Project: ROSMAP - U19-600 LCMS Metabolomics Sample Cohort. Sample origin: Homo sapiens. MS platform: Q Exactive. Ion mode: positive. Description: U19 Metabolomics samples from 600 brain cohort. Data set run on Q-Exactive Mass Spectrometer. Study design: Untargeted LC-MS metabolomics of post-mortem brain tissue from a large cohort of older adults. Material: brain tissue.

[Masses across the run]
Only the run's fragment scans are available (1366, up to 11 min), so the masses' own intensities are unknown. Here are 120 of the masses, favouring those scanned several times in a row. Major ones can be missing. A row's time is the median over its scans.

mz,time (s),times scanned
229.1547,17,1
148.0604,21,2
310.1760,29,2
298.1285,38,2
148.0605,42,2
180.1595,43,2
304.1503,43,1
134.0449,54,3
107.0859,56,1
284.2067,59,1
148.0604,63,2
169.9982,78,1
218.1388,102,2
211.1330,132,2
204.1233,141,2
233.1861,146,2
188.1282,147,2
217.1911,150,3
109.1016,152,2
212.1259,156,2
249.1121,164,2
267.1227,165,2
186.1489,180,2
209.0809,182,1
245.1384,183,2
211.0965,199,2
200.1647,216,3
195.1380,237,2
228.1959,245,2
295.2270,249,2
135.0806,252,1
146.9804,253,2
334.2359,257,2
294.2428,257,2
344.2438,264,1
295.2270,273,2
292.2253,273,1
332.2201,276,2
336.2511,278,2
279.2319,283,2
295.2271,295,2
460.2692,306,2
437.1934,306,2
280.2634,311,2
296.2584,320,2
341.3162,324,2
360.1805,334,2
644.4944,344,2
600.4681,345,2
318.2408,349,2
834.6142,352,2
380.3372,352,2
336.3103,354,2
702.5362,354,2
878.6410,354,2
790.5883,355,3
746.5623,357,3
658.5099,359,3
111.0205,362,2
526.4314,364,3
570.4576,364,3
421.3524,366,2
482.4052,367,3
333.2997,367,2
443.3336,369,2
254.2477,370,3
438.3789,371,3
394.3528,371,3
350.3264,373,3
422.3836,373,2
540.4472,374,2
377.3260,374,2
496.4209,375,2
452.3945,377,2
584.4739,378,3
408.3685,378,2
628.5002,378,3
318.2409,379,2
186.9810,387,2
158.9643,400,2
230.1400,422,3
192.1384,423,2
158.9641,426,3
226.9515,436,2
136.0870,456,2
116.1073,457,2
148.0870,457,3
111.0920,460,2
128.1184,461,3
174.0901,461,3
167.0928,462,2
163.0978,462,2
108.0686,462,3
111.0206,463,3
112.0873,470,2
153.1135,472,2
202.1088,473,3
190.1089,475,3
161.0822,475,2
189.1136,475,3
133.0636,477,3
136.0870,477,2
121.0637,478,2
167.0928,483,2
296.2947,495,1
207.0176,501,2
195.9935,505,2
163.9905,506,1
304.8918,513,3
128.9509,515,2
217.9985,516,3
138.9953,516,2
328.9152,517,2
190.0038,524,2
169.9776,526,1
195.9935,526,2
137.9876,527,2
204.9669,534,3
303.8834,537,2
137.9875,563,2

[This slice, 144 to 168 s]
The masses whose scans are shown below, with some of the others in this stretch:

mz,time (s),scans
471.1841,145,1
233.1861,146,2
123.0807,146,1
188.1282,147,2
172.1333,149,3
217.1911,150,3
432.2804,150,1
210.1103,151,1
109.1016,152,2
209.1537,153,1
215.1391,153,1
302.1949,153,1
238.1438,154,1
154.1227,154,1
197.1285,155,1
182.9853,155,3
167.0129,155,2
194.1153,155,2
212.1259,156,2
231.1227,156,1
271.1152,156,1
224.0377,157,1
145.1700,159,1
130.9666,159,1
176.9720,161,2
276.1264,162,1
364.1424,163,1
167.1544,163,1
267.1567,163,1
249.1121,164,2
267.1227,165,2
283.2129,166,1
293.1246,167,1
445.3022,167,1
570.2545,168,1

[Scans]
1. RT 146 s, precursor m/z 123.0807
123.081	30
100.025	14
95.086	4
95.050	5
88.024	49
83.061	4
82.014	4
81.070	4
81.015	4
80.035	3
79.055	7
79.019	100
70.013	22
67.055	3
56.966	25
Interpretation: C8H11O+; most likely C8H10O as [M+H]+. No structure assigned.

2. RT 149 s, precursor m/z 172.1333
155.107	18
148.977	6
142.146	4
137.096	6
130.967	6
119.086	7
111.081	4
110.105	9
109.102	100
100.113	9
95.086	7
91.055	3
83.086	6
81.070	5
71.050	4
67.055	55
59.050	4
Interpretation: C9H18NO2+; most likely C9H14O2 as [M+NH4]+. No structure assigned. Confidence 0.89.
Annotated peaks: 155.107 C9H15O2+; 137.096 C9H13O+; 119.086 C9H11+; 109.102 C8H13+; 95.086 C7H11+; 83.086 C6H11+; 81.070 C6H9+; 67.055 C5H7+

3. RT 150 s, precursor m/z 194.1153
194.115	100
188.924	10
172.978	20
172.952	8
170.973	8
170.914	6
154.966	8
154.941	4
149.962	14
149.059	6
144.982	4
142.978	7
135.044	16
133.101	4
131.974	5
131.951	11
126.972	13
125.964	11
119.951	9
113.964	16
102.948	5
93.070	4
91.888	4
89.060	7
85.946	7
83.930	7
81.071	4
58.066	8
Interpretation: Reads as inorganic or metal-containing ion. This scan alone may not settle the call. Confidence 0.78.

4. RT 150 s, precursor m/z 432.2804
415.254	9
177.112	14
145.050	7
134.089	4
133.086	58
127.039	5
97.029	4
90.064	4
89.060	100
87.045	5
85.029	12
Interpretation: [M+NH4]+ of C18H38O10, probably Nonaethylene glycol, OCCOCCOCCOCCOCCOCCOCCOCCOCCO. Confidence 0.86. Class: Organooxygen compounds.
Structure candidates for C18H38O10 [M+NH4]+, most likely first: Nonaethylene glycol, OCCOCCOCCOCCOCCOCCOCCOCCOCCO 0.86; other 0.14
Annotated peaks: 415.254 C18H39O10+; 177.112 C8H17O4+ from *CCOCCOCCOCCO; 145.050 C6H9O4+; 133.086 C6H13O3+ from *CCOCCOCCO; 127.039 C6H7O3+; 97.029 C5H5O2+; 89.060 C4H9O2+ from *CCOCCO; 87.045 C4H7O2+; 85.029 C4H5O2+

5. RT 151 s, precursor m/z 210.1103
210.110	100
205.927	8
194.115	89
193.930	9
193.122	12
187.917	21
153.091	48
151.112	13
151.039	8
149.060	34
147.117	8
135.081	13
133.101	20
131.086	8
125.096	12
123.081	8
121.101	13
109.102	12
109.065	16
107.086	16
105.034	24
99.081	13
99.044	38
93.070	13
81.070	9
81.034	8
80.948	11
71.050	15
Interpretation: C9H17NNaO3+; most likely C9H17NO3 as [M+Na]+. No structure assigned. Confidence 0.91. Class: Fatty Acyls. This ion alone may not settle the call.
Annotated peaks: 210.110 C9H17NNaO3+ (precursor); 153.091 C9H13O2+; 135.081 C9H11O+; 125.096 C8H13O+; 123.081 C8H11O+; 121.101 C9H13+; 109.102 C8H13+; 109.065 C7H9O+; 107.086 C8H11+; 105.034 C7H5O+; 99.081 C6H11O+; 99.044 C5H7O2+; 93.070 C7H9+; 81.070 C6H9+; 81.034 C5H5O+; 71.050 C4H7O+

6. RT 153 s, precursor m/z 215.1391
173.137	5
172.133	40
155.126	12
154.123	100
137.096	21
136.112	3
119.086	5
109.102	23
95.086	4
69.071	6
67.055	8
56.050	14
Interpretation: [M+H]+ of C10H18N2O3, probably Dethiobiotin, CC1NC(=O)NC1CCCCCC(=O)O. Confidence 0.78.
Structure candidates for C10H18N2O3 [M+H]+, most likely first: Dethiobiotin, CC1NC(=O)NC1CCCCCC(=O)O 0.78; other 0.22
Annotated peaks: 172.133 C9H18NO2+; 154.123 C9H16NO+; 137.096 C9H13O+; 119.086 C9H11+; 109.102 C8H13+; 69.071 C5H9+; 67.055 C5H7+; 56.050 C3H6N+

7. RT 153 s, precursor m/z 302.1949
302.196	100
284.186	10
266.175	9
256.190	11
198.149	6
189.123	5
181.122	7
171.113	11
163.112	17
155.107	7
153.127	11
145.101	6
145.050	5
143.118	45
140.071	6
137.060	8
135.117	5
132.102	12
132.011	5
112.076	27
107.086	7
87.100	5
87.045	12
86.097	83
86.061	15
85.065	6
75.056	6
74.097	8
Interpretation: Best ion formula, uncertain: C15H28NO5+. Confidence 0.74.
Annotated peaks: 302.196 C15H28NO5+ (precursor); 284.186 C15H26NO4+; 198.149 C11H20NO2+; 181.122 C11H17O2+; 163.112 C11H15O+; 155.107 C9H15O2+; 153.127 C10H17O+; 145.101 C11H13+; 145.050 C6H9O4+; 140.071 C7H10NO2+; 137.060 C8H9O2+; 135.117 C10H15+; 132.102 C6H14NO2+; 112.076 C6H10NO+; 107.086 C8H11+; 87.045 C4H7O2+; 86.097 C5H12N+; 86.061 C4H8NO+; 85.065 C5H9O+; 74.097 C4H12N+

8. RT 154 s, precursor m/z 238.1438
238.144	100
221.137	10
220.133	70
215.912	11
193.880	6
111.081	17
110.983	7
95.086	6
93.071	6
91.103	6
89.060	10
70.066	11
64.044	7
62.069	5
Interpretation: Best ion formula, uncertain: C13H20NO3+. Confidence 0.86.
Structure candidates for C13H19NO3 [M+H]+, most likely first: CC1C2CCCCN2C(=O)OC12CCCC2=O 0.10; CC1CCCC(C2=CC=C(C(=O)O)C(O)N2)C1 0.03; other 0.87
Annotated peaks: 238.144 C13H20NO3+ (precursor); 220.133 C13H18NO2+; 111.081 C7H11O+; 95.086 C7H11+; 93.071 C7H9+; 70.066 C4H8N+

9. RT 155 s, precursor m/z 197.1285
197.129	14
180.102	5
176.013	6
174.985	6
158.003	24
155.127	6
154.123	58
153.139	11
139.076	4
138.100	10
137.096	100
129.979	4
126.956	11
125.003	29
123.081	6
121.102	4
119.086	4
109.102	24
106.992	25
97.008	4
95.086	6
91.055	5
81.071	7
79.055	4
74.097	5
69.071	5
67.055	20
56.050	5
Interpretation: Elutes with scan 6, and the two masses fit one molecule, C10H18N2O3, as [M+H]+ there and [M+H-H2O]+ here. The ion is then C10H17N2O2+.
Annotated peaks: 197.129 C10H17N2O2+ (precursor); 180.102 C10H14NO2+; 154.123 C9H16NO+; 153.139 C9H17N2+; 137.096 C9H13O+; 123.081 C8H11O+; 119.086 C9H11+; 109.102 C8H13+; 95.086 C7H11+; 91.055 C7H7+; 81.071 C6H9+; 74.097 C4H12N+; 69.071 C5H9+; 67.055 C5H7+; 56.050 C3H6N+

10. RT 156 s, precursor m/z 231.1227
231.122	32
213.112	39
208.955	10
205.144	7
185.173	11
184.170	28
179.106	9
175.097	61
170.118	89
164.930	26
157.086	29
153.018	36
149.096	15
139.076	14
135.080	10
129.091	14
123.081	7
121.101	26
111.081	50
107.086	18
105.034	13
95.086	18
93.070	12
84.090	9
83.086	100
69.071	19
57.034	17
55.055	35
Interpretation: C11H19O5+; most likely C11H18O5 as [M+H]+. No structure assigned. Confidence 0.85.
Structure candidates for C11H18O5 [M+H]+, most likely first: 8-(oxiran-2-ylmethoxy)-8-oxooctanoic acid, O=C(O)CCCCCCC(=O)OCC1CO1 0.19; other 0.81
Annotated peaks: 231.122 C11H19O5+ (precursor); 213.112 C11H17O4+; 175.097 C8H15O4+; 157.086 C8H13O3+; 149.096 C10H13O+; 139.076 C8H11O2+; 135.080 C9H11O+; 129.091 C7H13O2+; 123.081 C8H11O+; 121.101 C9H13+; 111.081 C7H11O+; 107.086 C8H11+; 105.034 C7H5O+; 95.086 C7H11+; 93.070 C7H9+; 83.086 C6H11+; 69.071 C5H9+; 57.034 C3H5O+; 55.055 C4H7+

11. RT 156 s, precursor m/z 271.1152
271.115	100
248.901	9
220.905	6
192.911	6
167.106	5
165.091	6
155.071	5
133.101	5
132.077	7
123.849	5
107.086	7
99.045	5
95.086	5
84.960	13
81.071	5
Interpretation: Composition C11H20NaO6+; not identified further. This ion alone may not settle the call.

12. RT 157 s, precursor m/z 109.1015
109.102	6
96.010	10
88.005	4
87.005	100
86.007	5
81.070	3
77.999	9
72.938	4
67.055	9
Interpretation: Composition C8H13+; not identified further. This scan alone may not settle the call. Much of the strong signal is not assigned to this ion.

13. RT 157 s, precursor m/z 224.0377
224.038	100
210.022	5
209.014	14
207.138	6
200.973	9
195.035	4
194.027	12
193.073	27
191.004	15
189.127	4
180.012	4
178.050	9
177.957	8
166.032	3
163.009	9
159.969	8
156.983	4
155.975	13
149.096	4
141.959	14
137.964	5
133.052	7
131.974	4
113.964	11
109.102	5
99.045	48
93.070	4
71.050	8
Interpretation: C10H10NO3S+; most likely C10H9NO3S as [M+H]+. No structure assigned. This scan alone may not settle the call. Confidence 0.80.
Annotated peaks: 224.038 C10H10NO3S+ (precursor); 210.022 C9H8NO3S+; 209.014 C9H7NO3S+•; 194.027 C9H8NO2S+; 191.004 C9H5NO2S+•; 180.012 C8H6NO2S+; 178.050 C9H8NO3+; 166.032 C8H8NOS+; 163.009 C8H5NOS+•; 133.052 C8H7NO+•; 113.964 C3NO2S+; 99.045 C5H7O2+; 93.070 C7H9+; 71.050 C4H7O+

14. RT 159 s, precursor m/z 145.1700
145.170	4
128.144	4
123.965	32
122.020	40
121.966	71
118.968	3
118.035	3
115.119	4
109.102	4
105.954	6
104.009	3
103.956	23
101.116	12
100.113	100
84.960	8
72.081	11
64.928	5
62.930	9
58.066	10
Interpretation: C8H21N2+; most likely C8H20N2 as [M+H]+. No structure assigned. Much of the strong signal is not assigned to this ion.

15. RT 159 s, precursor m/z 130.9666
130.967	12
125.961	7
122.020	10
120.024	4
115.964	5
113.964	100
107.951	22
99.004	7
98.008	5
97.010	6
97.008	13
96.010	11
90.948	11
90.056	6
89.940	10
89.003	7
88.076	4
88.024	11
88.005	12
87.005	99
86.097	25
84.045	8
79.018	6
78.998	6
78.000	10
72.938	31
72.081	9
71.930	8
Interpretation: Reads as iron adduct ion (FeC2H5NO2+). This scan alone may not settle the call. Confidence 0.95.

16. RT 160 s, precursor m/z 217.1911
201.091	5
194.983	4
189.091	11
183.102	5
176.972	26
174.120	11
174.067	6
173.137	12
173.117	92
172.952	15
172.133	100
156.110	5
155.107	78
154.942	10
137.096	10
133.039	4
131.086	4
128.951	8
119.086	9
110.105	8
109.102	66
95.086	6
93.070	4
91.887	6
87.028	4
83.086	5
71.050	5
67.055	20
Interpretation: Best ion formula, uncertain: C11H25N2O2+. This ion alone may not settle the call. Much of the strong signal is not assigned to this ion.

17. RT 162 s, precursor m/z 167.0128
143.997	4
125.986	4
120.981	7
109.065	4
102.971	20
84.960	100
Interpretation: Reads as inorganic or metal-containing ion. Confidence 0.80.

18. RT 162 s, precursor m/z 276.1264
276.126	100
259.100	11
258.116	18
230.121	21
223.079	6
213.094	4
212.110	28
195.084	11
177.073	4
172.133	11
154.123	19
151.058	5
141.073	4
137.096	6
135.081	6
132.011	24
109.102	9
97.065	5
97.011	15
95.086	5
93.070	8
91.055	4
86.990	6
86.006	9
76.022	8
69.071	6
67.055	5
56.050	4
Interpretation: Tentatively 2-(7-carboxyheptyl)-1,3-thiazolidine-4-carboxylic acid, O=C(O)CCCCCCCC1NC(C(=O)O)CS1 (C12H21NO4S, [M+H]+). Confidence 0.68. Class: Carboxylic acids and derivatives.
Structure candidates for C12H21NO4S [M+H]+, most likely first: 2-(7-carboxyheptyl)-1,3-thiazolidine-4-carboxylic acid, O=C(O)CCCCCCCC1NC(C(=O)O)CS1 0.68; other 0.32
Annotated peaks: 276.126 C12H22NO4S+ (precursor); 259.100 C12H19O4S+; 258.116 C12H20NO3S+; 230.121 C11H20NO2S+; 223.079 C12H15O2S+; 213.094 C11H17O2S+; 212.110 C11H18NOS+; 195.084 C11H15OS+; 177.073 C11H13S+; 172.133 C9H18NO2+; 154.123 C9H16NO+; 151.058 C9H11S+; 141.073 C8H13S+; 137.096 C9H13O+; 135.081 C9H11O+; 132.011 C4H6NO2S+; 109.102 C8H13+; 97.065 C6H9O+; 97.011 C5H5S+; 95.086 C7H11+; 93.070 C7H9+; 91.055 C7H7+; 86.990 C3H3OS+; 86.006 C3H4NS+; 76.022 C2H6NS+; 69.071 C5H9+; 67.055 C5H7+; 56.050 C3H6N+

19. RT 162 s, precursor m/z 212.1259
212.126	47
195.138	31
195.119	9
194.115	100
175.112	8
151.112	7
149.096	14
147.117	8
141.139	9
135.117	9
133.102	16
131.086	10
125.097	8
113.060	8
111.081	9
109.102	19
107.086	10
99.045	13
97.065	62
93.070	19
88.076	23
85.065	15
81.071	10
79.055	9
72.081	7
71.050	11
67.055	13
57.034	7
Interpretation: Mass differences fit H2O to 194.115. Fragments with one fitting formula: 88.076 C4H10NO+, 85.065 C5H9O+. No confident formula. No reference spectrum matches.

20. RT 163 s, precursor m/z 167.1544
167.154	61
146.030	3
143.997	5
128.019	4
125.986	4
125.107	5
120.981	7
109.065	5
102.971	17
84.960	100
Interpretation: Best ion formula, uncertain: C10H19N2+. The call may need more than this one scan. Much of the strong signal is not assigned to this ion.

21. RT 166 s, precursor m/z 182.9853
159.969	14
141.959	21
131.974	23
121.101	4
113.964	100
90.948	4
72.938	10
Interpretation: Reads as inorganic or metal-containing ion. Confidence 0.80.

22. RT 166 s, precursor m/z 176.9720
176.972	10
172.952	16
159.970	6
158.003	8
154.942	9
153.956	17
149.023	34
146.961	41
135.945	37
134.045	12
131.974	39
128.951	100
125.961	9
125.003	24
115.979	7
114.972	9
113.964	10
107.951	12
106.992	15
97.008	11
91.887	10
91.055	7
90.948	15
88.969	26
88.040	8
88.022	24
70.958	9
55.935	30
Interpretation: Reads as inorganic or metal-containing ion. Confidence 0.80.

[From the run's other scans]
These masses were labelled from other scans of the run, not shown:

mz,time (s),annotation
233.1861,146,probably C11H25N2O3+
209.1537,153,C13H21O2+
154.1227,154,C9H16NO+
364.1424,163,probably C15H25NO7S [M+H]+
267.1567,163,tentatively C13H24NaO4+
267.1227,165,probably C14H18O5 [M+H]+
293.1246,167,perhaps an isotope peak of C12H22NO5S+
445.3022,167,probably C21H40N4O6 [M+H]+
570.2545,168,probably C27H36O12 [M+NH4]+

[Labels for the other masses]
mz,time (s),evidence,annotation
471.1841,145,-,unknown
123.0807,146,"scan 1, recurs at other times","probably C8H10O [M+H]+ (perhaps background, or a peak's tail)"
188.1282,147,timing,probably [M+H]+ of the molecule that gives 210.1103 (C9H17NO3)
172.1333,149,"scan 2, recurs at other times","probably C9H14O2 [M+NH4]+ (perhaps background, or a peak's tail)"
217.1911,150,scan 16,tentatively C11H25N2O2+ (the spectrum may be mixed)
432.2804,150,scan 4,"likely Nonaethylene glycol, C18H38O10 [M+NH4]+, usually a lab contaminant"
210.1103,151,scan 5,probably C9H17NO3 [M+Na]+
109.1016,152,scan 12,probably C8H13+ (the spectrum may be mixed)
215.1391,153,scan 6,"likely Dethiobiotin, C10H18N2O3 [M+H]+"
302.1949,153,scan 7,tentatively C15H28NO5+
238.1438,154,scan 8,tentatively C13H20NO3+
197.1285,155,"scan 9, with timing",probably [M+H-H2O]+ of the molecule that gives 215.1391 (likely Dethiobiotin)
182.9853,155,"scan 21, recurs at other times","probably an inorganic or metal-containing ion (perhaps background, or a peak's tail)"
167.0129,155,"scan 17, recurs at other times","probably an inorganic or metal-containing ion (perhaps background, or a peak's tail)"
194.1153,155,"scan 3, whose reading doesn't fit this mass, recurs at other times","unknown (perhaps background, or a peak's tail)"
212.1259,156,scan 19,unknown
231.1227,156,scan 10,probably C11H18O5 [M+H]+
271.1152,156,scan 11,probably C11H20NaO6+
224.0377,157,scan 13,probably C10H9NO3S [M+H]+
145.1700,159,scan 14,probably C8H20N2 [M+H]+ (the spectrum may be mixed)
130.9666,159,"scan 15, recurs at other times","probably an iron adduct ion (perhaps background, or a peak's tail)"
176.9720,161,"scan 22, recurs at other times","probably an inorganic or metal-containing ion (perhaps background, or a peak's tail)"
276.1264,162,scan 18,"tentatively 2-(7-carboxyheptyl)-1,3-thiazolidine-4-carboxylic acid, C12H21NO4S [M+H]+"
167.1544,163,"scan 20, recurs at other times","tentatively C10H19N2+ (the spectrum may be mixed) (perhaps background, or a peak's tail)"
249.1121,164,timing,probably [M+H-H2O]+ of the molecule that gives 267.1227 (C14H18O5)
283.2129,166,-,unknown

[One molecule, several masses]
- At 151 s, 2 masses probably come from one molecule, C9H17NO3: 210.1103 [M+Na]+ and 188.1282 [M+H]+.
- At 153 s, 2 masses probably come from one molecule, likely Dethiobiotin (C10H18N2O3): 215.1391 [M+H]+ and 197.1285 [M+H-H2O]+.
- At 165 s, 2 masses probably come from one molecule, C14H18O5: 267.1227 [M+H]+ and 249.1121 [M+H-H2O]+.